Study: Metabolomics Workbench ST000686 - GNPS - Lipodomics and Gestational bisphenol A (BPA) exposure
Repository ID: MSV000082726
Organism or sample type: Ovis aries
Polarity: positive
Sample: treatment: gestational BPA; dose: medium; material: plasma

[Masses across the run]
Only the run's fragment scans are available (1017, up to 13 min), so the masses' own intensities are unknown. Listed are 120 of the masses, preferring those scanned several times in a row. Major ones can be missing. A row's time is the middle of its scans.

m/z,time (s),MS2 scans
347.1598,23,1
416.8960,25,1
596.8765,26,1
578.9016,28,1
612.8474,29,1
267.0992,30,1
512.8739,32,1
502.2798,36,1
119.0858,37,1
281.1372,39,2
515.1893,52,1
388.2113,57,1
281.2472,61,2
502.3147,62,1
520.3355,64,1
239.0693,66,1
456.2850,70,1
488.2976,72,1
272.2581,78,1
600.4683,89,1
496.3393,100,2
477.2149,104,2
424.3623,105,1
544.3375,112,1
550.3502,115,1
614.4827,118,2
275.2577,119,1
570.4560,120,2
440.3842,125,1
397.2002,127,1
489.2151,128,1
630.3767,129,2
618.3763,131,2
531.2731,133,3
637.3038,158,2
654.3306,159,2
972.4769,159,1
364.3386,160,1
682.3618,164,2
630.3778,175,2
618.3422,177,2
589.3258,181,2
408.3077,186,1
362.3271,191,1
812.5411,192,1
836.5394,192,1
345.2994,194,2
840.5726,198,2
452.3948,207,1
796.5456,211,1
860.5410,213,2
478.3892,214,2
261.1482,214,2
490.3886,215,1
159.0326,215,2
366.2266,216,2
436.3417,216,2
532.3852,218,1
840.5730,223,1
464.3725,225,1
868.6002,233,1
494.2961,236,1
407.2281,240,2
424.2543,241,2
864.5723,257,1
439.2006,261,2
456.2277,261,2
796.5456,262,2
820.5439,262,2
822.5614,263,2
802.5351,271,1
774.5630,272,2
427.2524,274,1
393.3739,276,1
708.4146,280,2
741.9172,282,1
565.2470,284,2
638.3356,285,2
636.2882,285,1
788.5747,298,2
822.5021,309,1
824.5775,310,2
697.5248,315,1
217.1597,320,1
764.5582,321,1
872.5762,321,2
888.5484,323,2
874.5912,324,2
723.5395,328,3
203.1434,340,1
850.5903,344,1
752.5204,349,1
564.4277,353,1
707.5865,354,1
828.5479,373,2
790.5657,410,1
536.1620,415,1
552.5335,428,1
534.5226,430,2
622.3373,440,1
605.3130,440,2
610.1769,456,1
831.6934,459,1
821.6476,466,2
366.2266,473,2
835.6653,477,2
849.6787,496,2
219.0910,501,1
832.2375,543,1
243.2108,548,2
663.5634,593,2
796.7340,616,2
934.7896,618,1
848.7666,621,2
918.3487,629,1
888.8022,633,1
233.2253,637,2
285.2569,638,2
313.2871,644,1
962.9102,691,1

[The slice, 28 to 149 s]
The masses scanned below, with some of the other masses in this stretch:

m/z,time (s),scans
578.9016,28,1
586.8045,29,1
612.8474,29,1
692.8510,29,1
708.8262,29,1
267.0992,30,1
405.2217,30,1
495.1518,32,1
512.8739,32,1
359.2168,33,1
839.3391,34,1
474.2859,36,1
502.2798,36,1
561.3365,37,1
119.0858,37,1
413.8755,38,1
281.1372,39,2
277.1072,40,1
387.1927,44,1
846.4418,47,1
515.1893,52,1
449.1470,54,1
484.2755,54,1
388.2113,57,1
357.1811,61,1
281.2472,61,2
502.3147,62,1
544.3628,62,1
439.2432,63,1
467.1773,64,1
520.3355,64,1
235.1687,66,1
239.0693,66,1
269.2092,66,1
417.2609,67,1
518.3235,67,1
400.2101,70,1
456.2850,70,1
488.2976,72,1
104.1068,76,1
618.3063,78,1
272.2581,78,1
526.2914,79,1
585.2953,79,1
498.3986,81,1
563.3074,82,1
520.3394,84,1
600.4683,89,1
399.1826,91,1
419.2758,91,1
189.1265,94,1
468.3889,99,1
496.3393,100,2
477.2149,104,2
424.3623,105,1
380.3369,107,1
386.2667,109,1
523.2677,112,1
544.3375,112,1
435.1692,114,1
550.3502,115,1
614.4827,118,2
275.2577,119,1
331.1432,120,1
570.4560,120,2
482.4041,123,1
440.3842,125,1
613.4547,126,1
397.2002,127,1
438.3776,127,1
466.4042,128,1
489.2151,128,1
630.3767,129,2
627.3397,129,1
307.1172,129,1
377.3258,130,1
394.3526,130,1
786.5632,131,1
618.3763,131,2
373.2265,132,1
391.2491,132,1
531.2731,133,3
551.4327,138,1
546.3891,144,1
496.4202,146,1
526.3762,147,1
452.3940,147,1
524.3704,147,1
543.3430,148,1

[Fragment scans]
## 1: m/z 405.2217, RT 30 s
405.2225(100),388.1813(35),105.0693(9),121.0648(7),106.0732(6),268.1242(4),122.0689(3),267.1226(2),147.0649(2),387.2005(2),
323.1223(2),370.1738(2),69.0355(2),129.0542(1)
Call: Small ions: 121.0648 C8H9O+, 105.0693 C8H9+. Ranked ion formulas (unconfirmed): C18H33N2O8+, score 0.11. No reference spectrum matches.

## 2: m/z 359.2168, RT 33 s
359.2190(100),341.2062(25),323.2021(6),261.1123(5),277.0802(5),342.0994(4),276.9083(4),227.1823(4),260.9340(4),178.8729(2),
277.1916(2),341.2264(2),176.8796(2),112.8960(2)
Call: Mass differences fit H2O to 341.2062. Ranked ion formulas (unconfirmed): C17H31N2O6+, score 0.65. The first would be C17H30N2O6 as [M+H]+. Under C17H31N2O6+: fragment formulas: 341.2062 C17H29N2O5+, 277.1916 C16H25N2O2+. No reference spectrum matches.

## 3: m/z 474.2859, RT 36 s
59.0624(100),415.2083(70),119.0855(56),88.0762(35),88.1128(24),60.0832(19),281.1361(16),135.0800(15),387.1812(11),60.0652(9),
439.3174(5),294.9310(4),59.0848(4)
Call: Small ions: 119.0855 C9H11+, 88.1128 C5H14N+, 88.0762 C4H10NO+. No confident formula. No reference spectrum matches.

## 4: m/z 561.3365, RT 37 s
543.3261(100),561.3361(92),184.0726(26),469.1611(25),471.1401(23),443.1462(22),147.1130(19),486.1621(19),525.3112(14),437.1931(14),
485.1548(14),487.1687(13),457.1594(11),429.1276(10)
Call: Mass differences fit H2O to 543.3261. Ranked ion formulas (unconfirmed): C27H49N2O10+, score 0.27. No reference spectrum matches.

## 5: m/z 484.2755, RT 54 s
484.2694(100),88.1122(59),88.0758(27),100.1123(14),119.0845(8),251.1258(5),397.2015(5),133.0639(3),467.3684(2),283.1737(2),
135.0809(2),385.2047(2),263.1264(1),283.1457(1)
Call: Small ions: 119.0845 C9H11+, 100.1123 C6H14N+, 88.1122 C5H14N+, 88.0758 C4H10NO+. Ranked ion formulas (unconfirmed): C21H42NO11+, score 0.47. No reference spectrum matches.

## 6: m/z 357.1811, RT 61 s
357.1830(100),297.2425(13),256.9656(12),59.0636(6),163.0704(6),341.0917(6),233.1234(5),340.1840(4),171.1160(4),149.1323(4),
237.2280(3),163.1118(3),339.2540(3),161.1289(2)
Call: Small ions: 171.1160 C13H15+, 163.1118 C11H15O+, 149.1323 C11H17+. No confident formula. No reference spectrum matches.

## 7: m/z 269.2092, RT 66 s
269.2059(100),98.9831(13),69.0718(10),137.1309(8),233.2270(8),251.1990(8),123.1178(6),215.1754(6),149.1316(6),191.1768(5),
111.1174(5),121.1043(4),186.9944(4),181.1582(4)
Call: Tentative composition C14H30NaO3+. Another ion of the same compound would help confirm this.

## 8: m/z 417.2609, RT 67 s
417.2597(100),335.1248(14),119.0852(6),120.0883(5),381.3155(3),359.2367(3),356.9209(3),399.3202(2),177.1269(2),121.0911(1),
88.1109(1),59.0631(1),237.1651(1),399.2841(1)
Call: Tentative composition C18H42O8P+. Another ion of the same compound would help confirm this.

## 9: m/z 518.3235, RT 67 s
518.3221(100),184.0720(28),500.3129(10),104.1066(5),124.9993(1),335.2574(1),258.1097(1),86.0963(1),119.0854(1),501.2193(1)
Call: lysophosphatidylcholine; LPC 18:3; C26H48NO7P; [M+H]+.
Assigned peaks: 518.3221 = C26H49NO7P+ precursor; 500.3129 = C26H47NO6P+ loss of H2O; 184.0720 = C5H15NO4P+; 124.9993 = C2H6O4P+; 104.1066 = C5H14NO+

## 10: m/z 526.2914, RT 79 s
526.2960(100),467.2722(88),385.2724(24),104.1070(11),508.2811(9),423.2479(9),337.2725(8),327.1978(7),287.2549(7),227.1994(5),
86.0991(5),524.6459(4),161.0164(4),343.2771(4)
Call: Composition C27H45NO7P+; not identified further. A better scan would help confirm this.

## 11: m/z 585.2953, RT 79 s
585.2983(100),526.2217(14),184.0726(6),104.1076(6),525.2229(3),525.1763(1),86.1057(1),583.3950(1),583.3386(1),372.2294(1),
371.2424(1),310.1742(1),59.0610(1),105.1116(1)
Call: Mass differences fit C3H9N to 526.2217. Small ions: 104.1076 C5H14NO+. Possible markers: 104.1076 (choline). No confident formula. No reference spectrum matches.

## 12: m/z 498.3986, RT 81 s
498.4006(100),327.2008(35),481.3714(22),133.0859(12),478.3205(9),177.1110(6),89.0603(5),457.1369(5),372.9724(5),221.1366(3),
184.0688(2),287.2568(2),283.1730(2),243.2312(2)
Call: C25H56NO8+; most likely C25H52O8 as [M+NH4]+. No structure assigned. Estimated probability 0.95.
Assigned peaks: 498.4006 = C25H56NO8+ precursor; 481.3714 = C25H53O8+ loss of NH3; 327.2008 = C14H31O8+ loss of C11H25N; 283.1730 = C12H27O7+; 243.2312 = C15H31O2+; 221.1366 = C10H21O5+; 177.1110 = C8H17O4+; 133.0859 = C6H13O3+; 89.0603 = C4H9O2+

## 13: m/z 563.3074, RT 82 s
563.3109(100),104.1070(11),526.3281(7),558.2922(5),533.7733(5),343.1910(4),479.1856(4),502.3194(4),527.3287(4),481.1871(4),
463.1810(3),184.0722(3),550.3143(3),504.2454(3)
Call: Mass differences fit HCl to 527.3287. Small ions: 104.1070 C5H14NO+. Possible markers: 104.1070 (choline). No confident formula. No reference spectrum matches.

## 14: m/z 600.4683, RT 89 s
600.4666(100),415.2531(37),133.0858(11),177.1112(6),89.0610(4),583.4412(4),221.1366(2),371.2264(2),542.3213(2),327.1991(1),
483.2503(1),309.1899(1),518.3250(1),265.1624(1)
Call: Tentatively Polidocanol, CCCCCCCCCCCCOCCOCCOCCOCCOCCOCCOCCOCCOCCO or a related isomer (C30H62O10, [M+NH4]+). Estimated probability 0.64. Likely class: Organooxygen compounds.
Assigned peaks: 600.4666 = C30H66NO10+ precursor; 583.4412 = C30H63O10+ loss of NH3; 415.2531 = C18H39O10+ loss of C12H27N; 371.2264 = C16H35O9+; 221.1366 = C10H21O5+; 177.1112 = C8H17O4+; 133.0858 = C6H13O3+

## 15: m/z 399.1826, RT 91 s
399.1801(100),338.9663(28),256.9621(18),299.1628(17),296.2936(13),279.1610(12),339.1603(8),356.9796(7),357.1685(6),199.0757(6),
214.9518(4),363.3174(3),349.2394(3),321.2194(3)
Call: Mass differences fit C2H4O2 to 339.1603. No confident formula. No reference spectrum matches.

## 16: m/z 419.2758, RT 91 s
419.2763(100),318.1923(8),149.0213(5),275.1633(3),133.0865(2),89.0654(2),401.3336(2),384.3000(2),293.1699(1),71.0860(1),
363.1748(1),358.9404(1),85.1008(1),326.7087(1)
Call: Tentative composition C23H40NaO5+. Another ion of the same compound would help confirm this.

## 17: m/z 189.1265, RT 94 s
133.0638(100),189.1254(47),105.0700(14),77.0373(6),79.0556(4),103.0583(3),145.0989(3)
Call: Composition C13H17O+; not identified further. Estimated probability 0.99.
Possible structures for C13H16O [M+H]+ (probability): 1-(4-ethylphenyl)-3-methylbut-2-en-1-one, CCc1ccc(C(=O)C=C(C)C)cc1 0.12; none of these 0.88
Assigned peaks: 189.1254 = C13H17O+ precursor; 133.0638 = C9H9O+ loss of C4H8; 105.0700 = C8H9+ loss of C5H8O; 77.0373 = C6H5+ loss of C7H12O

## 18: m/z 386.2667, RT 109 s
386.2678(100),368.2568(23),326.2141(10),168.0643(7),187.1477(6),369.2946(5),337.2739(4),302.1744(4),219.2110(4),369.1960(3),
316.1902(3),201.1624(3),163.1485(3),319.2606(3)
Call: C24H36NO3+; most likely C24H35NO3 as [M+H]+. No structure assigned. Estimated probability 0.89.
Possible structures for C24H35NO3 [M+H]+ (probability): CC=C(C)C1C(C)=CC2CCCC(C)C2C1C(O)=C1C(=O)NC(C(C)C)C1=O (in silico) 0.07; CC=C(C)C1C(C)=CC2CCCC(C)C2C1C(=O)C1=C(O)C(CC)N(C)C1=O (in silico) 0.05; none of these 0.88
Assigned peaks: 386.2678 = C24H36NO3+ precursor; 368.2568 = C24H34NO2+ loss of H2O; 319.2606 = C21H35O2+ loss of C3HNO; 316.1902 = C19H26NO3+ loss of C5H10; 302.1744 = C18H24NO3+ loss of C6H12; 219.2110 = C16H27+ loss of C8H9NO3; 201.1624 = C15H21+ loss of C9H15NO3; 187.1477 = C14H19+ loss of C10H17NO3; 168.0643 = C8H10NO3+; 163.1485 = C12H19+

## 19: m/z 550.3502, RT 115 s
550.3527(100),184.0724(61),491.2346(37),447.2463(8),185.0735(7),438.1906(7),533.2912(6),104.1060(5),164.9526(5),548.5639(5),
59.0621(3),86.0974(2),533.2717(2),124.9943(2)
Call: Composition C27H53NO8P+; not identified further. Estimated probability 0.97. Likely class: Glycerophospholipids.
Assigned peaks: 550.3527 = C27H53NO8P+ precursor; 184.0724 = C5H15NO4P+; 104.1060 = C5H14NO+

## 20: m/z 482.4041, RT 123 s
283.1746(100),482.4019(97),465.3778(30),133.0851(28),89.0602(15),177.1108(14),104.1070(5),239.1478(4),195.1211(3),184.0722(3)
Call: C25H56NO7+; most likely C25H52O7 as [M+NH4]+. No structure assigned. Estimated probability 0.94.
Possible structures for C25H52O7 [M+NH4]+ (probability): CCCCCCCCCCCCCOCCOCCOCCOCCOCCOCCO 0.22; CCCCCCCCCCCC(C)OCCOCCOCCOCCOCCOCCO (in silico) 0.10; none of these 0.68
Assigned peaks: 482.4019 = C25H56NO7+ precursor; 465.3778 = C25H53O7+ loss of NH3; 283.1746 = C12H27O7+ loss of C13H29N

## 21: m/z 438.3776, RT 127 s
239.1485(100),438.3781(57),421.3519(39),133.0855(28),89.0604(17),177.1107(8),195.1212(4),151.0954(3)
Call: C23H52NO6+; most likely C23H48O6 as [M+NH4]+. No structure assigned. Estimated probability 0.98.
Possible structures for C23H48O6 [M+NH4]+ (probability): 2-[2-[2-[2-(2-tridecoxyethoxy)ethoxy]ethoxy]ethoxy]ethanol, CCCCCCCCCCCCCOCCOCCOCCOCCOCCO 0.20; CCCCCCCCCCCC(C)OCCOCCOCCOCCOCCO (in silico) 0.08; CC(C)CC(C)CCCC(C)CCOCCOCCOCCOCCOCCO 0.03; none of these 0.69
Assigned peaks: 438.3781 = C23H52NO6+ precursor; 421.3519 = C23H49O6+ loss of NH3; 239.1485 = C10H23O6+ loss of C13H29N

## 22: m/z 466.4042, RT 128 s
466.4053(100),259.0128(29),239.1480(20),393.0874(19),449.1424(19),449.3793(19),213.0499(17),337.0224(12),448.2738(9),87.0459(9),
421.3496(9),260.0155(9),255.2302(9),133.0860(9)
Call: Mass differences fit NH3 to 449.3793. Small ions: 133.0860 C6H13O3+. Possible markers: 133.0860 (polyethylene glycol unit). No confident formula. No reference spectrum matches.

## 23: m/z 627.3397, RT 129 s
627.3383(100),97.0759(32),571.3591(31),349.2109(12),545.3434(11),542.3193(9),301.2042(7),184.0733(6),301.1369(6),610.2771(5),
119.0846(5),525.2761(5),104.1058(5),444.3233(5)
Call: Small ions: 119.0846 C9H11+, 104.1058 C5H14NO+, 97.0759 C5H9N2+. Possible markers: 104.1058 (choline). No confident formula. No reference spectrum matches.

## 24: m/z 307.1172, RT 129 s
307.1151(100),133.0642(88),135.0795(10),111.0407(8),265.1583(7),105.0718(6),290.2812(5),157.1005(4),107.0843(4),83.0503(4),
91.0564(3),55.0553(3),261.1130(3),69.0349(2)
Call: Composition C16H19O6+; not identified further. Estimated probability 0.96.
Assigned peaks: 307.1151 = C16H19O6+ precursor; 157.1005 = C12H13+ loss of C4H6O6; 135.0795 = C9H11O+ loss of C7H8O5; 133.0642 = C9H9O+ loss of C7H10O5; 107.0843 = C8H11+

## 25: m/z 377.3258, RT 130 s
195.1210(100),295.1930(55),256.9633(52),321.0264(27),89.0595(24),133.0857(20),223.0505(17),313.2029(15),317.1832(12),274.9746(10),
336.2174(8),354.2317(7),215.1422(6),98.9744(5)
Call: Tentatively 2-[2-[2-(2-tridecoxyethoxy)ethoxy]ethoxy]ethanol, CCCCCCCCCCCCCOCCOCCOCCOCCO or a related isomer (C21H44O5, [M+H]+).

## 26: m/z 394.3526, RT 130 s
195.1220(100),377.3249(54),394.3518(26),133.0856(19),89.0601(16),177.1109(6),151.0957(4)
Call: Appears at about the same time as scan 25, and together they fit one molecule, C21H44O5, as [M+H]+ there and [M+NH4]+ here. That would make the ion C21H48NO5+.
Possible structures for C21H44O5 [M+NH4]+ (probability): 2-[2-[2-(2-tridecoxyethoxy)ethoxy]ethoxy]ethanol, CCCCCCCCCCCCCOCCOCCOCCOCCO 0.26; 2-[2-[2-[2-(11-methyldodecoxy)ethoxy]ethoxy]ethoxy]ethanol, CC(C)CCCCCCCCCCOCCOCCOCCOCCO 0.03; none of these 0.71
Assigned peaks: 394.3518 = C21H48NO5+ precursor; 377.3249 = C21H45O5+ loss of NH3; 195.1220 = C8H19O5+ loss of C13H29N

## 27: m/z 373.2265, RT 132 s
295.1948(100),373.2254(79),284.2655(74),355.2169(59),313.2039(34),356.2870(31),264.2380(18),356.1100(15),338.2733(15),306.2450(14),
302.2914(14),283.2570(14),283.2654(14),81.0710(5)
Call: Mass differences fit H2O to 355.2169, C2H4O2 to 313.2039. No confident formula. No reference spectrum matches.

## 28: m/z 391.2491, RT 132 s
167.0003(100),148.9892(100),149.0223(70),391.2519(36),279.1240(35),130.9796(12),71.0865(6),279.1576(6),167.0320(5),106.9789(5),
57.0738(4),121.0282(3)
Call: Ranked ion formulas (unconfirmed): C20H39O5S+, score 0.09. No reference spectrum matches.

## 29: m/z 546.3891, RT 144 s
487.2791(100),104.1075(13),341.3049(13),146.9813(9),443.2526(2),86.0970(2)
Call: Tentative composition C27H58NNaO6P+.

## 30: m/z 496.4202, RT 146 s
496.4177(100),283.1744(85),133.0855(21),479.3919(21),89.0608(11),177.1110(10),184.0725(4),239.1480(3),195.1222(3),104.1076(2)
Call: C26H58NO7+; most likely C26H54O7 as [M+NH4]+. No structure assigned. Estimated probability 0.99.
Assigned peaks: 496.4177 = C26H58NO7+ precursor; 479.3919 = C26H55O7+ loss of NH3; 283.1744 = C12H27O7+

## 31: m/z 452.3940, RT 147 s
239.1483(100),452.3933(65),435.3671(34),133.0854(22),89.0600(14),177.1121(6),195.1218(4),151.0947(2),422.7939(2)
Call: C24H54NO6+; most likely C24H50O6 as [M+NH4]+. No structure assigned. Estimated probability 0.98.
Possible structures for C24H50O6 [M+NH4]+ (probability): CCCCCCCCCCCCCCOCCOCCOCCOCCOCCO 0.43; CCCCCCCCCCCCC(C)OCCOCCOCCOCCOCCO (in silico) 0.05; none of these 0.52
Assigned peaks: 452.3933 = C24H54NO6+ precursor; 435.3671 = C24H51O6+ loss of NH3; 239.1483 = C10H23O6+

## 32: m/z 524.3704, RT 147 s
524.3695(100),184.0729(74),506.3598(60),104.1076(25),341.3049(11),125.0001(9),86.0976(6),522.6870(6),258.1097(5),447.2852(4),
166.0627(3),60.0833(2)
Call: [M+H]+ of LPC 18:0, C26H54NO7P (rule-based lipid annotation). Branching and the place of the chain on the backbone are not determined.
Assigned peaks: 524.3695 = C26H55NO7P+ precursor; 506.3598 = C26H53NO6P+ loss of H2O; 447.2852 = C23H44O6P+; 341.3049 = C21H41O3+ loss of C5H14NO4P; 258.1097 = C8H21NO6P+; 184.0729 = C5H15NO4P+; 166.0627 = C5H13NO3P+; 125.0001 = C2H6O4P+; 104.1076 = C5H14NO+

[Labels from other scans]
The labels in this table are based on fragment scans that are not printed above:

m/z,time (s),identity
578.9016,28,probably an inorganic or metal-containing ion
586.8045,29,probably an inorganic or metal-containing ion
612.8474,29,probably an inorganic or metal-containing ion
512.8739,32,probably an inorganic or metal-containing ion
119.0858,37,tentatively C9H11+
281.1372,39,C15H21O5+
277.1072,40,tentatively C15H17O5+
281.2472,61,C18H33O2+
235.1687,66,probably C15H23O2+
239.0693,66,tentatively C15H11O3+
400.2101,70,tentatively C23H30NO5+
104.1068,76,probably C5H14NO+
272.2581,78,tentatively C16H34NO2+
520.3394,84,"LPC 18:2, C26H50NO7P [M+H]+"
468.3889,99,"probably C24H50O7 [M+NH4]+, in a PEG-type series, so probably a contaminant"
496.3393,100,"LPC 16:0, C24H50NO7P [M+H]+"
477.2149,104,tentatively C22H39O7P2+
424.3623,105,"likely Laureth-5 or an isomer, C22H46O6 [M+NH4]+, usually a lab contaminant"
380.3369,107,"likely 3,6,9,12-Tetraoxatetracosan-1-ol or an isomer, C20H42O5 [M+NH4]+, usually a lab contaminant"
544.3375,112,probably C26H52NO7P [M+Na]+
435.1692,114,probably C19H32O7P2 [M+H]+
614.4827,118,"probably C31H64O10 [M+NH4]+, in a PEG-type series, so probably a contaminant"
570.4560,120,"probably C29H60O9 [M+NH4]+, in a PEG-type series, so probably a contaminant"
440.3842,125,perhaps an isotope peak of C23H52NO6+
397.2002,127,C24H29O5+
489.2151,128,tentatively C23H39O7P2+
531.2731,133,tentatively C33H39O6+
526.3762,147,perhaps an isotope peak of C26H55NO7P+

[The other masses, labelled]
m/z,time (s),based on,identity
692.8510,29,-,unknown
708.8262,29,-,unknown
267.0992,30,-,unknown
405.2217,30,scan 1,unknown
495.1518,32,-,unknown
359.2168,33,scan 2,unknown
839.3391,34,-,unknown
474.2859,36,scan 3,unknown
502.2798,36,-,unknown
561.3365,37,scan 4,unknown
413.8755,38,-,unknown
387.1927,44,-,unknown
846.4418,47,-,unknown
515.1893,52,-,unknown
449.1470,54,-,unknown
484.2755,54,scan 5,unknown
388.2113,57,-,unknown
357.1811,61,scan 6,unknown
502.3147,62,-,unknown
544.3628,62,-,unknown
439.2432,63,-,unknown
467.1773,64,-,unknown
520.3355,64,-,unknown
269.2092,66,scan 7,tentatively C14H30NaO3+
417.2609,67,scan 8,tentatively C18H42O8P+
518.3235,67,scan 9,"LPC 18:3, C26H48NO7P [M+H]+"
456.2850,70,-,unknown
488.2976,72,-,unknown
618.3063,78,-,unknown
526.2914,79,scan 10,probably C27H45NO7P+
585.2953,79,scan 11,unknown
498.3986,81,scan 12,probably C25H52O8 [M+NH4]+
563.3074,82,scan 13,unknown
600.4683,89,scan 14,"tentatively Polidocanol or an isomer, C30H62O10 [M+NH4]+, usually a lab contaminant"
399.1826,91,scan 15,unknown
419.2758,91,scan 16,tentatively C23H40NaO5+
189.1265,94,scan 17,C13H17O+
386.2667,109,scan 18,probably C24H35NO3 [M+H]+
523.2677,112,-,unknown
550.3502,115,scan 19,C27H53NO8P+
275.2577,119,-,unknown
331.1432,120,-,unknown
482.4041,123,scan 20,"probably C25H52O7 [M+NH4]+, in a PEG-type series, so probably a contaminant"
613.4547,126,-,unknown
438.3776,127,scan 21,"probably C23H48O6 [M+NH4]+, in a PEG-type series, so probably a contaminant"
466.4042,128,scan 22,unknown
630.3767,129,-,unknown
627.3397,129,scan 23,unknown
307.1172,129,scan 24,C16H19O6+
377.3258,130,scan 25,"tentatively 2-[2-[2-(2-tridecoxyethoxy)ethoxy]ethoxy]ethanol or an isomer, C21H44O5 [M+H]+, usually a lab contaminant"
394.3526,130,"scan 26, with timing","probably [M+NH4]+ of the molecule that gives 377.3258 (C21H44O5), usually a lab contaminant"
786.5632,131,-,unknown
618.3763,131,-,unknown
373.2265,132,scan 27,unknown
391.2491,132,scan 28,unknown
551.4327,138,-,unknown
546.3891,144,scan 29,tentatively C27H58NNaO6P+
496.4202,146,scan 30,"probably C26H54O7 [M+NH4]+, in a PEG-type series, so probably a contaminant"
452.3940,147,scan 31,"probably C24H50O6 [M+NH4]+, in a PEG-type series, so probably a contaminant"
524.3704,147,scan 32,"LPC 18:0, C26H54NO7P [M+H]+"
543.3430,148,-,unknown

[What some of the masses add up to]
- At 130 s, 2 masses probably come from one molecule, tentatively 2-[2-[2-(2-tridecoxyethoxy)ethoxy]ethoxy]ethanol or an isomer (C21H44O5), usually a lab contaminant: 377.3258 [M+H]+ and 394.3526 [M+NH4]+.